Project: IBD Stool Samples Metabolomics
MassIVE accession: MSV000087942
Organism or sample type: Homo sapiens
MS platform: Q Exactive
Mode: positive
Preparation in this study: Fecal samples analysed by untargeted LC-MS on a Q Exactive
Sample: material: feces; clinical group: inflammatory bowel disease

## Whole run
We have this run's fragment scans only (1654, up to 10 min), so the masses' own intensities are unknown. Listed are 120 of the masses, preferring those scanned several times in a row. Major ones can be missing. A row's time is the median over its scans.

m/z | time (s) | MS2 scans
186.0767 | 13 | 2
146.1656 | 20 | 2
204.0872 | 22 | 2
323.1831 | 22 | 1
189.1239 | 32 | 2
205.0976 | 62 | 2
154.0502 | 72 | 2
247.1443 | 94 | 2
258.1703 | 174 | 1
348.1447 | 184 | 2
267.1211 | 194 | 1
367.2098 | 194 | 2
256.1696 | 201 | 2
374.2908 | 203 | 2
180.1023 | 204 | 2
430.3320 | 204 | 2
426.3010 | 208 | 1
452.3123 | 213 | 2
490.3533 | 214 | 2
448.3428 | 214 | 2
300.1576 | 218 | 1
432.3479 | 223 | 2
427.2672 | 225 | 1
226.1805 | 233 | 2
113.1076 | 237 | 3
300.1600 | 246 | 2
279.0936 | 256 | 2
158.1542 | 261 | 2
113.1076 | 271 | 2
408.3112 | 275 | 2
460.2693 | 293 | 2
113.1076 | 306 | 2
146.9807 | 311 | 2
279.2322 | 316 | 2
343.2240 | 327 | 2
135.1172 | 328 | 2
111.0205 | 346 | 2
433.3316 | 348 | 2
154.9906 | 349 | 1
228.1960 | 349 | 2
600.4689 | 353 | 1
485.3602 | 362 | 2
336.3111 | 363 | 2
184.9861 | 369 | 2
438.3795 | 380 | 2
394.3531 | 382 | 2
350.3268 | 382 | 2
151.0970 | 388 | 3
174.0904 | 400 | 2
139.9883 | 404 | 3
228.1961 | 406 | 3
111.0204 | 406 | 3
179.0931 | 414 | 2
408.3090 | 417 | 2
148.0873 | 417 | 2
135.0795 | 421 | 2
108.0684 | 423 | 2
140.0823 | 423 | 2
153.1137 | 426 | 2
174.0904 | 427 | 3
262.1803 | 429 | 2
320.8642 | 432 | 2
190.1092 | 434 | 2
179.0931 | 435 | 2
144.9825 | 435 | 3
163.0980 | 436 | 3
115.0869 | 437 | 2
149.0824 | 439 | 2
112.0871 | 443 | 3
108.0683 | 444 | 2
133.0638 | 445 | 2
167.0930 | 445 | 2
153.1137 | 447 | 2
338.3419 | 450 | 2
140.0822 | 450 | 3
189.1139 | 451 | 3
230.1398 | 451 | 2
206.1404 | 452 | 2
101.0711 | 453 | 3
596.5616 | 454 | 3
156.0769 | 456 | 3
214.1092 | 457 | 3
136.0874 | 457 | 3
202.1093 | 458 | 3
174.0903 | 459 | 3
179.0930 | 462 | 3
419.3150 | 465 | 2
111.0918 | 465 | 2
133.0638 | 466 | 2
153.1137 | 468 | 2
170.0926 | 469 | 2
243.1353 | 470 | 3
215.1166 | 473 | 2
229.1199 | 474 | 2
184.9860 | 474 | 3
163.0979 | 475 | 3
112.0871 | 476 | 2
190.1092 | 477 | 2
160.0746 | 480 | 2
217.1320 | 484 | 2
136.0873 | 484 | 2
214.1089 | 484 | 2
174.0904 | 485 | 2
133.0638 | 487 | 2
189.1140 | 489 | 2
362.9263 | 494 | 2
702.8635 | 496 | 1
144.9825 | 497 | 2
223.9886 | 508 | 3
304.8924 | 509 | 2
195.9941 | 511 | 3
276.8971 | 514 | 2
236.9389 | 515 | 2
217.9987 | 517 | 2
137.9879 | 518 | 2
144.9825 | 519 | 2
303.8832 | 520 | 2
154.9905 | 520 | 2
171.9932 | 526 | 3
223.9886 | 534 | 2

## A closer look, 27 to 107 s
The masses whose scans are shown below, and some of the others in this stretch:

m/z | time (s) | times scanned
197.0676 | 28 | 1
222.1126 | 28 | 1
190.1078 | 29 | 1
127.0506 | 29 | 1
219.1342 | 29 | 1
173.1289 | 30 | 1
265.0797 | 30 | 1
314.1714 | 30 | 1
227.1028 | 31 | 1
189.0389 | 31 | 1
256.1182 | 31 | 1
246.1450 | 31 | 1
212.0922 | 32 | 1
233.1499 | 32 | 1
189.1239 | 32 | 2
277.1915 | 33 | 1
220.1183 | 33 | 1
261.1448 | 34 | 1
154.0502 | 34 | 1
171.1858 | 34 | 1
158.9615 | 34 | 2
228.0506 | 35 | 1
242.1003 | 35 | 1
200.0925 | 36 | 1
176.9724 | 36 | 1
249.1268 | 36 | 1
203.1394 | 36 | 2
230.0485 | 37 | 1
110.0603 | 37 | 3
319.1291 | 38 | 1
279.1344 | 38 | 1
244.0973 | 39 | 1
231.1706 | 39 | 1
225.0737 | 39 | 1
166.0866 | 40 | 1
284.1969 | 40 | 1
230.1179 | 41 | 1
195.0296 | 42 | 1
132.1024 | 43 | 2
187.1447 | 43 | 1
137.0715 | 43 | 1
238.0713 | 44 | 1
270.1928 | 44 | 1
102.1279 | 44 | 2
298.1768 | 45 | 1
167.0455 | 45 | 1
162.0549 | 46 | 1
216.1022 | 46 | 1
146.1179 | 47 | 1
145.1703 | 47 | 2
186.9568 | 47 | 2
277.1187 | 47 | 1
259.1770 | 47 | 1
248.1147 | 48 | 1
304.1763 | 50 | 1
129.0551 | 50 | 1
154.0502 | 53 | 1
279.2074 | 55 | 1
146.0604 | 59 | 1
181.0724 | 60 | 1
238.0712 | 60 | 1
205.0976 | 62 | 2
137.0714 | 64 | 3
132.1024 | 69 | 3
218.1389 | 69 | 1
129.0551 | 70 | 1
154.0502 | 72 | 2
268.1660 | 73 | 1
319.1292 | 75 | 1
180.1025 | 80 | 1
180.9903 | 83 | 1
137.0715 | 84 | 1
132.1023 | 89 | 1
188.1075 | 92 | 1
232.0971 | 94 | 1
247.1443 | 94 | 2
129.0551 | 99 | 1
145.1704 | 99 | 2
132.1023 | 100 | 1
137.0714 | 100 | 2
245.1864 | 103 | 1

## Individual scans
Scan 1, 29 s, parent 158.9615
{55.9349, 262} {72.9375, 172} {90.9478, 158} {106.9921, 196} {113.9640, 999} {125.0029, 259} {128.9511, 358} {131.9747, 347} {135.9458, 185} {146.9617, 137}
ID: Likely salt cluster ion. Confidence 0.80.

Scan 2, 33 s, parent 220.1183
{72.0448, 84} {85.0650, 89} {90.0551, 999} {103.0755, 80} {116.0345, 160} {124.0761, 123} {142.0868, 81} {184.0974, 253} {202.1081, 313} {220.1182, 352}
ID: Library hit: pantothenic acid; C9H17NO5; [M+H]+; CC(C)(CO)C(O)C(=O)NCCC(=O)O. Class: Organooxygen compounds.
Peaks: 72.0448 C3H6NO+; 85.0650 C5H9O+; 90.0551 C3H8NO2+; 103.0755 C5H11O2+ (piece *C(O)C(C)(C)CO); 116.0345 C4H6NO3+ (piece *C(=O)NCCC(=O)O); 124.0761 C7H10NO+; 142.0868 C7H12NO2+ loss of C2H6O3; 184.0974 C9H14NO3+ loss of 2 H2O; 202.1081 C9H16NO4+ loss of H2O; 220.1182 C9H18NO5+ (precursor)

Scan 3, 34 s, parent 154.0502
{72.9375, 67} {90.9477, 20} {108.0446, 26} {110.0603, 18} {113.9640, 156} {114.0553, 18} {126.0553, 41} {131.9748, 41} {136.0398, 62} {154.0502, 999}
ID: Likely formula C7H7NO3 ([M+H]+, ion C7H8NO3+).

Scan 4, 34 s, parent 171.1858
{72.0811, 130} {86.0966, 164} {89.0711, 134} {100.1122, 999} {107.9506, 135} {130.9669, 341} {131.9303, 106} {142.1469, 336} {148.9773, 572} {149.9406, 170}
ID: Likely formula C10H22N2 ([M+H]+, ion C10H23N2+). A better scan would help confirm this. Confidence 0.83.
Peaks: 72.0811 C4H10N+ loss of C6H13N; 86.0966 C5H12N+ loss of C5H11N; 100.1122 C6H14N+ loss of C4H9N
Chance of each structure for C10H22N2 [M+H]+: N,N,N',N'-tetraethylethene-1,2-diamine, CCN(C=CN(CC)CC)CC (0.16); something else (0.84)

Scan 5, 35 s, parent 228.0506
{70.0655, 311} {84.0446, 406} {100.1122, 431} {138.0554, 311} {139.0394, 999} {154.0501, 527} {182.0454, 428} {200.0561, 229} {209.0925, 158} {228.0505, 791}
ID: Likely formula C9H9NO6 ([M+H]+, ion C9H10NO6+). Confidence 0.73.
Peaks: 84.0446 C4H6NO+; 138.0554 C7H8NO2+ loss of C2H2O4; 139.0394 C7H7O3+ loss of C2H3NO3; 154.0501 C7H8NO3+ loss of C2H2O3; 182.0454 C8H8NO4+ loss of CH2O2; 200.0561 C8H10NO5+ loss of CO; 228.0505 C9H10NO6+ (precursor)

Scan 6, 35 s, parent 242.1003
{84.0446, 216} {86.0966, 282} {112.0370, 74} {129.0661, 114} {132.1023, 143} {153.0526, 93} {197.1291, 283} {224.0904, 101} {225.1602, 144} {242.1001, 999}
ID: Appears at about the same time as scan 2, and together they fit one molecule, C9H17NO5, as [M+H]+ there and [M+Na]+ here. The ion is then C9H17NNaO5+.
Peaks: 84.0446 C4H6NO+; 86.0966 C5H12N+; 112.0370 C3H7NNaO2+; 132.1023 C6H14NO2+; 153.0526 C6H10NaO3+ loss of C3H7NO2; 224.0904 C9H15NNaO4+ loss of H2O; 242.1001 C9H17NNaO5+ (precursor)

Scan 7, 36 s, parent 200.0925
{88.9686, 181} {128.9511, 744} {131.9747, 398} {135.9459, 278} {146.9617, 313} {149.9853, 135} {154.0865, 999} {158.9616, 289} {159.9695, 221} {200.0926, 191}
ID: Tentative composition C9H14NO4+. A better scan would help confirm this. Some main peaks are unassigned, so the spectrum may be mixed.

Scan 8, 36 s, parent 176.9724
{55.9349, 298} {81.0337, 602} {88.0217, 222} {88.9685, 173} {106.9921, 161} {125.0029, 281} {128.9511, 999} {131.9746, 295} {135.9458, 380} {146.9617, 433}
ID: Likely inorganic or metal-containing ion. Confidence 0.80.

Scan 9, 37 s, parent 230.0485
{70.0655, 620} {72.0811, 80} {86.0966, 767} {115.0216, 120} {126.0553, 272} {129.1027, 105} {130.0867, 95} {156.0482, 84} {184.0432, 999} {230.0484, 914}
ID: Likely formula C9H11NO4S ([M+H]+, ion C9H12NO4S+). Confidence 0.78. Likely class: Carboxylic acids and derivatives.
Peaks: 70.0655 C4H8N+; 115.0216 C5H7OS+; 126.0553 C6H8NO2+; 130.0867 C6H12NO2+ loss of C3O2S; 156.0482 C7H10NOS+ loss of C2H2O3; 184.0432 C8H10NO2S+ loss of CH2O2; 230.0484 C9H12NO4S+ (precursor)
Chance of each structure for C9H11NO4S [M+H]+: CC1=C(C)C(=O)N(C(CS)C(=O)O)C1=O (in silico) (0.07); CC1=C(O)C(=O)C2(C)SCC(C(=O)O)N12 (0.05); something else (0.88)

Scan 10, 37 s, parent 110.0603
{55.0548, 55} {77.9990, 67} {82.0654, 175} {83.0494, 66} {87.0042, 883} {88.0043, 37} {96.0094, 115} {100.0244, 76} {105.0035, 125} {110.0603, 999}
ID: Tentative composition C6H8NO+. A better scan would help confirm this.

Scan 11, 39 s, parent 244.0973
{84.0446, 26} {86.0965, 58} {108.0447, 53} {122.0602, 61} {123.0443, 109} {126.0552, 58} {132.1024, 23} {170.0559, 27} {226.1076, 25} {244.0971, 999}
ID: Likely formula C14H13NO3 ([M+H]+, ion C14H14NO3+). Confidence 0.81.
Peaks: 84.0446 C4H6NO+; 108.0447 C6H6NO+; 122.0602 C7H8NO+; 123.0443 C7H7O2+; 126.0552 C6H8NO2+; 244.0971 C14H14NO3+ (precursor)

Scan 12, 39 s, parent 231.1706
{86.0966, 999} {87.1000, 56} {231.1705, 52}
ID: [M+H]+ of C11H22N2O3; a weak lead is H-Ile-Val-OH, CCC(C)C(N)C(=O)NC(C(=O)O)C(C)C or something close to it. Confidence 0.52. Likely class: Carboxylic acids and derivatives.
Peaks: 86.0966 C5H12N+; 231.1705 C11H23N2O3+ (precursor)

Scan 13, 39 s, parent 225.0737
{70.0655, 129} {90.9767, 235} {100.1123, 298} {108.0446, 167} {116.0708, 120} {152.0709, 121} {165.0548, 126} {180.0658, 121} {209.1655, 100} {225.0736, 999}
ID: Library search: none. Formula: undetermined. By mass alone: 152.0709 C8H10NO2+, 116.0708 C5H10NO2+, 108.0446 C6H6NO+, 70.0655 C4H8N+. Possible markers: 70.0655 (proline immonium).

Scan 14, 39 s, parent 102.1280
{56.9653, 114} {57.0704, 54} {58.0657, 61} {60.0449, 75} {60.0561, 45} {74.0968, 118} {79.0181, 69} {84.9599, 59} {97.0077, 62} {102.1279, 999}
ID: [M+H]+ of C6H15N; best candidate, uncertain: Triethylamine, CCN(CC)CC.

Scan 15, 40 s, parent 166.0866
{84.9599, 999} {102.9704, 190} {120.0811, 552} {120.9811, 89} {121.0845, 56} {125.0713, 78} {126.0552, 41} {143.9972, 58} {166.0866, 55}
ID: Composition C9H12NO2+; not identified further. Some main peaks are unassigned, so the spectrum may be mixed.

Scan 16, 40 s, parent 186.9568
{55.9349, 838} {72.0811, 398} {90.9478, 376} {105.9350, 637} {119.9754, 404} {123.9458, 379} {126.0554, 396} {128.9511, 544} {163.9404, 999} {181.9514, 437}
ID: Likely inorganic or metal-containing ion. Confidence 0.80.

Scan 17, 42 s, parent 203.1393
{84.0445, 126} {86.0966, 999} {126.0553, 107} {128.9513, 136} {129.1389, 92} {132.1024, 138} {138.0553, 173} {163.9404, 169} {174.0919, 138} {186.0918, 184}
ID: Composition C9H19N2O3+; not identified further. Confidence 1.00. Likely class: Carboxylic acids and derivatives.
Peaks: 84.0445 C4H6NO+; 86.0966 C5H12N+; 126.0553 C6H8NO2+; 129.1389 C7H17N2+ loss of C2H2O3; 132.1024 C6H14NO2+ loss of C3H5NO
Chance of each structure for C9H18N2O3 [M+H]+: Ala-Leu, CC(C)CC(NC(=O)C(C)N)C(=O)O (0.04); Leu-ala, CC(C)CC(N)C(=O)NC(C)C(=O)O (0.04); Ala-Ile, CCC(C)C(NC(=O)C(C)N)C(=O)O (0.03); something else (0.89)

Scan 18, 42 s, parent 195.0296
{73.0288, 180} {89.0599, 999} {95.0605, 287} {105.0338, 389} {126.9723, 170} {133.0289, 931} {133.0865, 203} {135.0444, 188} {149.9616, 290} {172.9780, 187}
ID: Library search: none. Formula: undetermined. By mass alone: 73.0288 C3H5O2+.

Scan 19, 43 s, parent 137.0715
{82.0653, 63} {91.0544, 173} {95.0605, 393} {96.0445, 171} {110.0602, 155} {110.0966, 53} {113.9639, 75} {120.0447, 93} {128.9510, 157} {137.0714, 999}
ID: Composition C7H9N2O+; not identified further. Confidence 0.91.
Peaks: 82.0653 C5H8N+ loss of C2HNO; 95.0605 C5H7N2+ loss of C2H2O; 96.0445 C5H6NO+ loss of C2H3N; 110.0602 C6H8NO+ loss of HCN; 120.0447 C7H6NO+ loss of NH3; 137.0714 C7H9N2O+ (precursor)

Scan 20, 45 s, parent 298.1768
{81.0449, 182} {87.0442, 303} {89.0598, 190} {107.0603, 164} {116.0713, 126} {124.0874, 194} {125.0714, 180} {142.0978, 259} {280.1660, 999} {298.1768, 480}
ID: Likely formula C14H23N3O4 ([M+H]+, ion C14H24N3O4+). Confidence 0.90. Likely class: Fatty Acyls.
Peaks: 81.0449 C4H5N2+; 87.0442 C4H7O2+; 107.0603 C6H7N2+; 116.0713 C5H10NO2+; 124.0874 C6H10N3+; 125.0714 C6H9N2O+; 142.0978 C6H12N3O+; 280.1660 C14H22N3O3+ loss of H2O; 298.1768 C14H24N3O4+ (precursor)
Chance of each structure for C14H23N3O4 [M+H]+: O=C(O)CCCCCCC(=O)NC(CO)Cc1cnc[nH]1 (in silico) (0.20); something else (0.80)

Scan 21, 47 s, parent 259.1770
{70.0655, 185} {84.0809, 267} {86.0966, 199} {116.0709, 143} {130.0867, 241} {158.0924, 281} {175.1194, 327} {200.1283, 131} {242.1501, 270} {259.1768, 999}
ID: [M+H]+ of C11H22N4O3; a weak lead is Arg-C5:0, CCCCC(=O)NC(CCCNC(=N)N)C(=O)O or something close to it. The candidate was generated in silico. Confidence 0.52. Likely class: Carboxylic acids and derivatives.
Peaks: 70.0655 C4H8N+; 84.0809 C5H10N+; 86.0966 C5H12N+; 116.0709 C5H10NO2+; 130.0867 C6H12NO2+; 158.0924 C6H12N3O2+; 175.1194 C6H15N4O2+ loss of C5H8O; 200.1283 C10H18NO3+ loss of CH5N3; 242.1501 C11H20N3O3+ loss of NH3; 259.1768 C11H23N4O3+ (precursor)

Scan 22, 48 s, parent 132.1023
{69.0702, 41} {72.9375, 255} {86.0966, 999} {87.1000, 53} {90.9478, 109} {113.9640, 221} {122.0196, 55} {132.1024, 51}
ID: Likely formula C6H13NO2 ([M+H]+, ion C6H14NO2+). Confidence 0.99. Likely class: Carboxylic acids and derivatives.
Peaks: 69.0702 C5H9+ loss of CH5NO2; 86.0966 C5H12N+ loss of CH2O2; 132.1024 C6H14NO2+ (precursor)
Chance of each structure for C6H13NO2 [M+H]+: Leucine, CC(C)CC(N)C(=O)O (0.29); Isoleucine, CCC(C)C(N)C(=O)O (0.12); Norleucine, CCCCC(N)C(=O)O (0.05); something else (0.54)

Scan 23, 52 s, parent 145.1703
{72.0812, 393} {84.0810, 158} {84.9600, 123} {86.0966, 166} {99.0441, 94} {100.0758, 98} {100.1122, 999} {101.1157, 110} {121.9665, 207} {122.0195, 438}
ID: Likely formula C8H20N2 ([M+H]+, ion C8H21N2+). Confidence 0.91. Likely class: Organonitrogen compounds.
Peaks: 72.0812 C4H10N+ loss of C4H11N; 86.0966 C5H12N+ loss of C3H9N; 100.1122 C6H14N+ loss of C2H7N

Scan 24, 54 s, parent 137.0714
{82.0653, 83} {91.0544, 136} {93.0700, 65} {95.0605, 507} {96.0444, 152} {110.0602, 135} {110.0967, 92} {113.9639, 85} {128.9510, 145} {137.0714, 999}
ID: Composition C7H9N2O+; not identified further. Confidence 0.91.
Peaks: 82.0653 C5H8N+ loss of C2HNO; 95.0605 C5H7N2+ loss of C2H2O; 96.0444 C5H6NO+ loss of C2H3N; 110.0602 C6H8NO+ loss of HCN; 137.0714 C7H9N2O+ (precursor)

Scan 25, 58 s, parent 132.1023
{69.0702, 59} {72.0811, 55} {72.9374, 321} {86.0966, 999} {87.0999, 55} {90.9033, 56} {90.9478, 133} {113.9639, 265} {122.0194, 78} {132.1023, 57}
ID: Likely formula C6H13NO2 ([M+H]+, ion C6H14NO2+). Confidence 0.99. Likely class: Carboxylic acids and derivatives.
Peaks: 69.0702 C5H9+ loss of CH5NO2; 72.0811 C4H10N+ loss of C2H4O2; 86.0966 C5H12N+ loss of CH2O2; 132.1023 C6H14NO2+ (precursor)
Chance of each structure for C6H13NO2 [M+H]+: Leucine, CC(C)CC(N)C(=O)O (0.29); Isoleucine, CCC(C)C(N)C(=O)O (0.12); Norleucine, CCCCC(N)C(=O)O (0.05); something else (0.54)

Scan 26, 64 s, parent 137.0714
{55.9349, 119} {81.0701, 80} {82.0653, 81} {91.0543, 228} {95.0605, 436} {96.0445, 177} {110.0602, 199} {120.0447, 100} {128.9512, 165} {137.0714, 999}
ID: Composition C7H9N2O+; not identified further. Confidence 0.91.
Peaks: 81.0701 C6H9+ loss of CN2O; 82.0653 C5H8N+ loss of C2HNO; 95.0605 C5H7N2+ loss of C2H2O; 96.0445 C5H6NO+ loss of C2H3N; 110.0602 C6H8NO+ loss of HCN; 120.0447 C7H6NO+ loss of NH3; 137.0714 C7H9N2O+ (precursor)

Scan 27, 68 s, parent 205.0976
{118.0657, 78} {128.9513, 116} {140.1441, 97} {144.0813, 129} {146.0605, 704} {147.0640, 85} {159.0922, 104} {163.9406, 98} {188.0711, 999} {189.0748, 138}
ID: [M+H]+ of C11H12N2O2. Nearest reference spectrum Tryptophan, NC(Cc1c[nH]c2ccccc12)C(=O)O; the fit is partial, so an isomer is as likely. Ambiguous: O=C(O)CNCc1c[nH]c2ccccc12 fits too. Belongs to Organoheterocyclic compounds / Indoles and derivatives.
Peaks: 118.0657 C8H8N+ loss of C3H5NO2; 144.0813 C10H10N+ loss of CH3NO2; 146.0605 C9H8NO+ loss of C2H5NO; 159.0922 C10H11N2+ loss of CH2O2; 188.0711 C11H10NO2+ loss of NH3

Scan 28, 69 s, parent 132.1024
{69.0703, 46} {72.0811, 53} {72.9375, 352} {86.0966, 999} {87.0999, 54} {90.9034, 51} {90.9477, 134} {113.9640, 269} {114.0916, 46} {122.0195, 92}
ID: Likely formula C6H13NO2 ([M+H]+, ion C6H14NO2+). Confidence 0.99. Likely class: Carboxylic acids and derivatives.
Peaks: 69.0703 C5H9+ loss of CH5NO2; 72.0811 C4H10N+ loss of C2H4O2; 86.0966 C5H12N+ loss of CH2O2; 114.0916 C6H12NO+ loss of H2O
Chance of each structure for C6H13NO2 [M+H]+: Leucine, CC(C)CC(N)C(=O)O (0.29); Isoleucine, CCC(C)C(N)C(=O)O (0.12); Norleucine, CCCCC(N)C(=O)O (0.05); something else (0.54)

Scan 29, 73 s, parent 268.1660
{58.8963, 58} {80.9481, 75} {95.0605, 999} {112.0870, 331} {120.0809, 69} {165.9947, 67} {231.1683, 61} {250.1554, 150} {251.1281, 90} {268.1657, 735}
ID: Likely formula C13H21N3O3 ([M+H]+, ion C13H22N3O3+). Confidence 0.96. Likely class: Fatty Acyls.
Peaks: 95.0605 C5H7N2+; 112.0870 C5H10N3+; 120.0809 C8H10N+; 250.1554 C13H20N3O2+ loss of H2O; 268.1657 C13H22N3O3+ (precursor)
Chance of each structure for C13H21N3O3 [M+H]+: O=C(O)CCCCCCC(=O)NCCc1cnc[nH]1 (in silico) (0.18); something else (0.82)

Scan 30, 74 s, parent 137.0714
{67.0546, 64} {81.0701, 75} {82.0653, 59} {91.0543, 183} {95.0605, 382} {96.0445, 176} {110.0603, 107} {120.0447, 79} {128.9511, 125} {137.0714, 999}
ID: Composition C7H9N2O+; not identified further. Confidence 0.91.
Peaks: 67.0546 C5H7+ loss of C2H2N2O; 81.0701 C6H9+ loss of CN2O; 82.0653 C5H8N+ loss of C2HNO; 95.0605 C5H7N2+ loss of C2H2O; 96.0445 C5H6NO+ loss of C2H3N; 110.0603 C6H8NO+ loss of HCN; 120.0447 C7H6NO+ loss of NH3; 137.0714 C7H9N2O+ (precursor)

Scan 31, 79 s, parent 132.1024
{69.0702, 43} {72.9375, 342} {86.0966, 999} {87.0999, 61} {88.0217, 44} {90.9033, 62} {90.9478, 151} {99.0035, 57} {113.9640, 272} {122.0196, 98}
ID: Likely formula C6H13NO2 ([M+H]+, ion C6H14NO2+). Confidence 0.99. Likely class: Carboxylic acids and derivatives.
Peaks: 69.0702 C5H9+ loss of CH5NO2; 86.0966 C5H12N+ loss of CH2O2
Chance of each structure for C6H13NO2 [M+H]+: Leucine, CC(C)CC(N)C(=O)O (0.29); Isoleucine, CCC(C)C(N)C(=O)O (0.12); Norleucine, CCCCC(N)C(=O)O (0.05); something else (0.54)

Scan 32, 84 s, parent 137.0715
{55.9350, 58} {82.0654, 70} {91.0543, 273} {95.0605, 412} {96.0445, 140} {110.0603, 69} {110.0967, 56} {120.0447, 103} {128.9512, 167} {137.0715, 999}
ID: Composition C7H9N2O+; not identified further. Confidence 0.91.
Peaks: 82.0654 C5H8N+ loss of C2HNO; 95.0605 C5H7N2+ loss of C2H2O; 96.0445 C5H6NO+ loss of C2H3N; 110.0603 C6H8NO+ loss of HCN; 120.0447 C7H6NO+ loss of NH3; 137.0715 C7H9N2O+ (precursor)

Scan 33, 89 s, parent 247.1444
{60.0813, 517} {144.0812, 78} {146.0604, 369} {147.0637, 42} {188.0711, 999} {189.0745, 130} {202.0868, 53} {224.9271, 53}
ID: Hypaphorine, C14H18N2O2, [M+H]+, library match (level 2). SMILES C[N+](C)(C)C(Cc1c[nH]c2ccccc12)C(=O)[O-]. Class: Organic acids and derivatives > Carboxylic acids and derivatives.
Peaks: 60.0813 C3H10N+ protonated trimethylamine; 144.0812 C10H10N+; 146.0604 C9H8NO+; 188.0711 C11H10NO2+ loss of C3H9N

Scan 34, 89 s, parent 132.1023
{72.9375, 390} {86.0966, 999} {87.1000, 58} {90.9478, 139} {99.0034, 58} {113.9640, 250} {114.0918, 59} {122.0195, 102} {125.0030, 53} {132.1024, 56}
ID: Likely formula C6H13NO2 ([M+H]+, ion C6H14NO2+). Confidence 0.99. Likely class: Carboxylic acids and derivatives.
Peaks: 86.0966 C5H12N+ loss of CH2O2; 114.0918 C6H12NO+ loss of H2O; 132.1024 C6H14NO2+ (precursor)
Chance of each structure for C6H13NO2 [M+H]+: Leucine, CC(C)CC(N)C(=O)O (0.29); Isoleucine, CCC(C)C(N)C(=O)O (0.12); Norleucine, CCCCC(N)C(=O)O (0.05); something else (0.54)

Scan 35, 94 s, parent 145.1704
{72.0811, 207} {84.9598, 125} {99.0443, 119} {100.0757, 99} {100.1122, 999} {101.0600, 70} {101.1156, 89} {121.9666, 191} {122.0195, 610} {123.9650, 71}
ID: Likely formula C8H20N2 ([M+H]+, ion C8H21N2+). Confidence 0.93. Likely class: Organonitrogen compounds.
Peaks: 72.0811 C4H10N+ loss of C4H11N; 100.1122 C6H14N+ loss of C2H7N

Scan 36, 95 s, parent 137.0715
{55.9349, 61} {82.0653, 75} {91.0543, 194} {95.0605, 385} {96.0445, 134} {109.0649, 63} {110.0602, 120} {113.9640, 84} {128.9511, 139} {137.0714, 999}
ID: Composition C7H9N2O+; not identified further. Confidence 0.91.
Peaks: 82.0653 C5H8N+ loss of C2HNO; 95.0605 C5H7N2+ loss of C2H2O; 96.0445 C5H6NO+ loss of C2H3N; 110.0602 C6H8NO+ loss of HCN; 137.0714 C7H9N2O+ (precursor)

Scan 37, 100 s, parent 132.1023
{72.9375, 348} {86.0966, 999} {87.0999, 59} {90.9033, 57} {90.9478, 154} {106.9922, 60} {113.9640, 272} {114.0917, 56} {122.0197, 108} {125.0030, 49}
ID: Likely formula C6H13NO2 ([M+H]+, ion C6H14NO2+). Confidence 0.98. Likely class: Carboxylic acids and derivatives.
Peaks: 86.0966 C5H12N+ loss of CH2O2; 114.0917 C6H12NO+ loss of H2O
Chance of each structure for C6H13NO2 [M+H]+: Leucine, CC(C)CC(N)C(=O)O (0.29); Isoleucine, CCC(C)C(N)C(=O)O (0.12); Norleucine, CCCCC(N)C(=O)O (0.05); something else (0.54)

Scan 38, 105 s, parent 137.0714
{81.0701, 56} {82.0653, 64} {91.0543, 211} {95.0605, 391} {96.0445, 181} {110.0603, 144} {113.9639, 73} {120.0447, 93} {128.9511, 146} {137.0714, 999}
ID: Composition C7H9N2O+; not identified further. Confidence 0.91.
Peaks: 81.0701 C6H9+ loss of CN2O; 82.0653 C5H8N+ loss of C2HNO; 95.0605 C5H7N2+ loss of C2H2O; 96.0445 C5H6NO+ loss of C2H3N; 110.0603 C6H8NO+ loss of HCN; 120.0447 C7H6NO+ loss of NH3; 137.0714 C7H9N2O+ (precursor)

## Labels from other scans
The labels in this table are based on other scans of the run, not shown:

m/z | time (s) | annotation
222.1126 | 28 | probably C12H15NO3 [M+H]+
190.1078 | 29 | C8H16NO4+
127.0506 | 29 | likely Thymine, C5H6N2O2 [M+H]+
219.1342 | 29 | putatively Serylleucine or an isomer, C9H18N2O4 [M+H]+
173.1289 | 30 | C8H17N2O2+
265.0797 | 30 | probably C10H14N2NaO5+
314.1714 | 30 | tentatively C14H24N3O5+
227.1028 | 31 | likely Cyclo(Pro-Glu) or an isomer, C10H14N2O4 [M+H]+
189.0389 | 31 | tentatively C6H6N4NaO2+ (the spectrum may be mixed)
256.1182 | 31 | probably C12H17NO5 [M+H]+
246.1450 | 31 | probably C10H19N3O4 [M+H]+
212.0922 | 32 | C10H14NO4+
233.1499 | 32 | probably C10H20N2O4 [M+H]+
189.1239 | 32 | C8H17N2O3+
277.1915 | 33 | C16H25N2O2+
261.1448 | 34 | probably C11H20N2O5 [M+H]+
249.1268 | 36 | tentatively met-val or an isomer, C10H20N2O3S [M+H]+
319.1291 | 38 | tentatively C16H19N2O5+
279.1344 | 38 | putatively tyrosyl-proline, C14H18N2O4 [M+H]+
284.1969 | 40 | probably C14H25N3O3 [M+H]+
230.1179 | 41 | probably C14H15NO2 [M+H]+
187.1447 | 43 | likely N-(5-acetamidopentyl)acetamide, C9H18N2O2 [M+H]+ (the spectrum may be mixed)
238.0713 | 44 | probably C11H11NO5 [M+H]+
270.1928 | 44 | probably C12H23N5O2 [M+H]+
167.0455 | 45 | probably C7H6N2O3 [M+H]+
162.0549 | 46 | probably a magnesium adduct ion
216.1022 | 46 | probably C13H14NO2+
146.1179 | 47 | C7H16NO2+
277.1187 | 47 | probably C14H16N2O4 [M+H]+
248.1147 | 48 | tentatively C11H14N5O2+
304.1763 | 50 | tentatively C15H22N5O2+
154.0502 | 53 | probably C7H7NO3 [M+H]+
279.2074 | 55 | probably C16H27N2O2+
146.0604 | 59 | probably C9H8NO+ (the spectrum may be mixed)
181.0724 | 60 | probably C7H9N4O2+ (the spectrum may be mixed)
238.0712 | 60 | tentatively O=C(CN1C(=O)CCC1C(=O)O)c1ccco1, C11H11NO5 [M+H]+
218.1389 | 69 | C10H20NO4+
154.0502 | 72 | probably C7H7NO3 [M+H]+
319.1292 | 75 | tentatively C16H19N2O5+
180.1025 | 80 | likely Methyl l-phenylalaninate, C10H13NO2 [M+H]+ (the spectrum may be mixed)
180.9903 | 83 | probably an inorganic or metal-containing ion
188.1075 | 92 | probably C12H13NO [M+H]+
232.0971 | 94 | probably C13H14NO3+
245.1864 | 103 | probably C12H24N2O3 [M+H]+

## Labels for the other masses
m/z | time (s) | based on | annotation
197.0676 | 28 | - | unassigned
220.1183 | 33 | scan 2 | putatively pantothenic acid, C9H17NO5 [M+H]+
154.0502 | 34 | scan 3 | probably C7H7NO3 [M+H]+
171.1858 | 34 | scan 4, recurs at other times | probably C10H22N2 [M+H]+ (perhaps background, or a peak's tail)
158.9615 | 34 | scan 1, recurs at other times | probably a salt cluster ion (perhaps background, or a peak's tail)
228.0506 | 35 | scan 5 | probably C9H9NO6 [M+H]+
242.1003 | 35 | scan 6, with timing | probably [M+Na]+ of the molecule that gives 220.1183 (putatively pantothenic acid)
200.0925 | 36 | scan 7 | tentatively C9H14NO4+ (the spectrum may be mixed)
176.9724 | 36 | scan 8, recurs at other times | probably an inorganic or metal-containing ion (perhaps background, or a peak's tail)
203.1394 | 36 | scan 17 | C9H19N2O3+
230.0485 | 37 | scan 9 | probably C9H11NO4S [M+H]+
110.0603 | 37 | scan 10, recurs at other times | tentatively C6H8NO+ (perhaps background, or a peak's tail)
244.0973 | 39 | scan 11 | probably C14H13NO3 [M+H]+
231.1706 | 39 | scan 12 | tentatively H-Ile-Val-OH or an isomer, C11H22N2O3 [M+H]+
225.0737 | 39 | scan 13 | unassigned
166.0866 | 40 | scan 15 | probably C9H12NO2+ (the spectrum may be mixed)
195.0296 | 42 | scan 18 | unassigned
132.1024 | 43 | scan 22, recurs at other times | probably C6H13NO2 [M+H]+ (perhaps background, or a peak's tail)
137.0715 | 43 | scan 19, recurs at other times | C7H9N2O+ (perhaps background, or a peak's tail)
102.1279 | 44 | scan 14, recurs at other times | tentatively Triethylamine, C6H15N [M+H]+, usually a lab contaminant (perhaps background, or a peak's tail)
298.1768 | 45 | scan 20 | probably C14H23N3O4 [M+H]+
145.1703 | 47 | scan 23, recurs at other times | probably C8H20N2 [M+H]+ (perhaps background, or a peak's tail)
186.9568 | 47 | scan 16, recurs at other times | probably an inorganic or metal-containing ion (perhaps background, or a peak's tail)
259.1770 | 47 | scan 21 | tentatively Arg-C5:0 or an isomer, C11H22N4O3 [M+H]+
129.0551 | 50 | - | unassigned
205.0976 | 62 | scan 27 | tentatively Tryptophan or an isomer, C11H12N2O2 [M+H]+
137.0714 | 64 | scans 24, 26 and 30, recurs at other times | C7H9N2O+ (perhaps background, or a peak's tail)
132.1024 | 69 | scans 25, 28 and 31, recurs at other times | probably C6H13NO2 [M+H]+ (perhaps background, or a peak's tail)
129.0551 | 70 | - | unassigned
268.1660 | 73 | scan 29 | probably C13H21N3O3 [M+H]+
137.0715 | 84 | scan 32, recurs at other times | C7H9N2O+ (perhaps background, or a peak's tail)
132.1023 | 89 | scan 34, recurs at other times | probably C6H13NO2 [M+H]+ (perhaps background, or a peak's tail)
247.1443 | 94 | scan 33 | putatively Hypaphorine, C14H18N2O2 [M+H]+
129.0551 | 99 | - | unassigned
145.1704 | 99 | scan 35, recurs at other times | probably C8H20N2 [M+H]+ (perhaps background, or a peak's tail)
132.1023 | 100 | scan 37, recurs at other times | probably C6H13NO2 [M+H]+ (perhaps background, or a peak's tail)
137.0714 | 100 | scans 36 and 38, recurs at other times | C7H9N2O+ (perhaps background, or a peak's tail)

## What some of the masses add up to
- At 33 s, 2 masses probably come from one molecule, putatively pantothenic acid (C9H17NO5): 220.1183 [M+H]+ and 242.1003 [M+Na]+.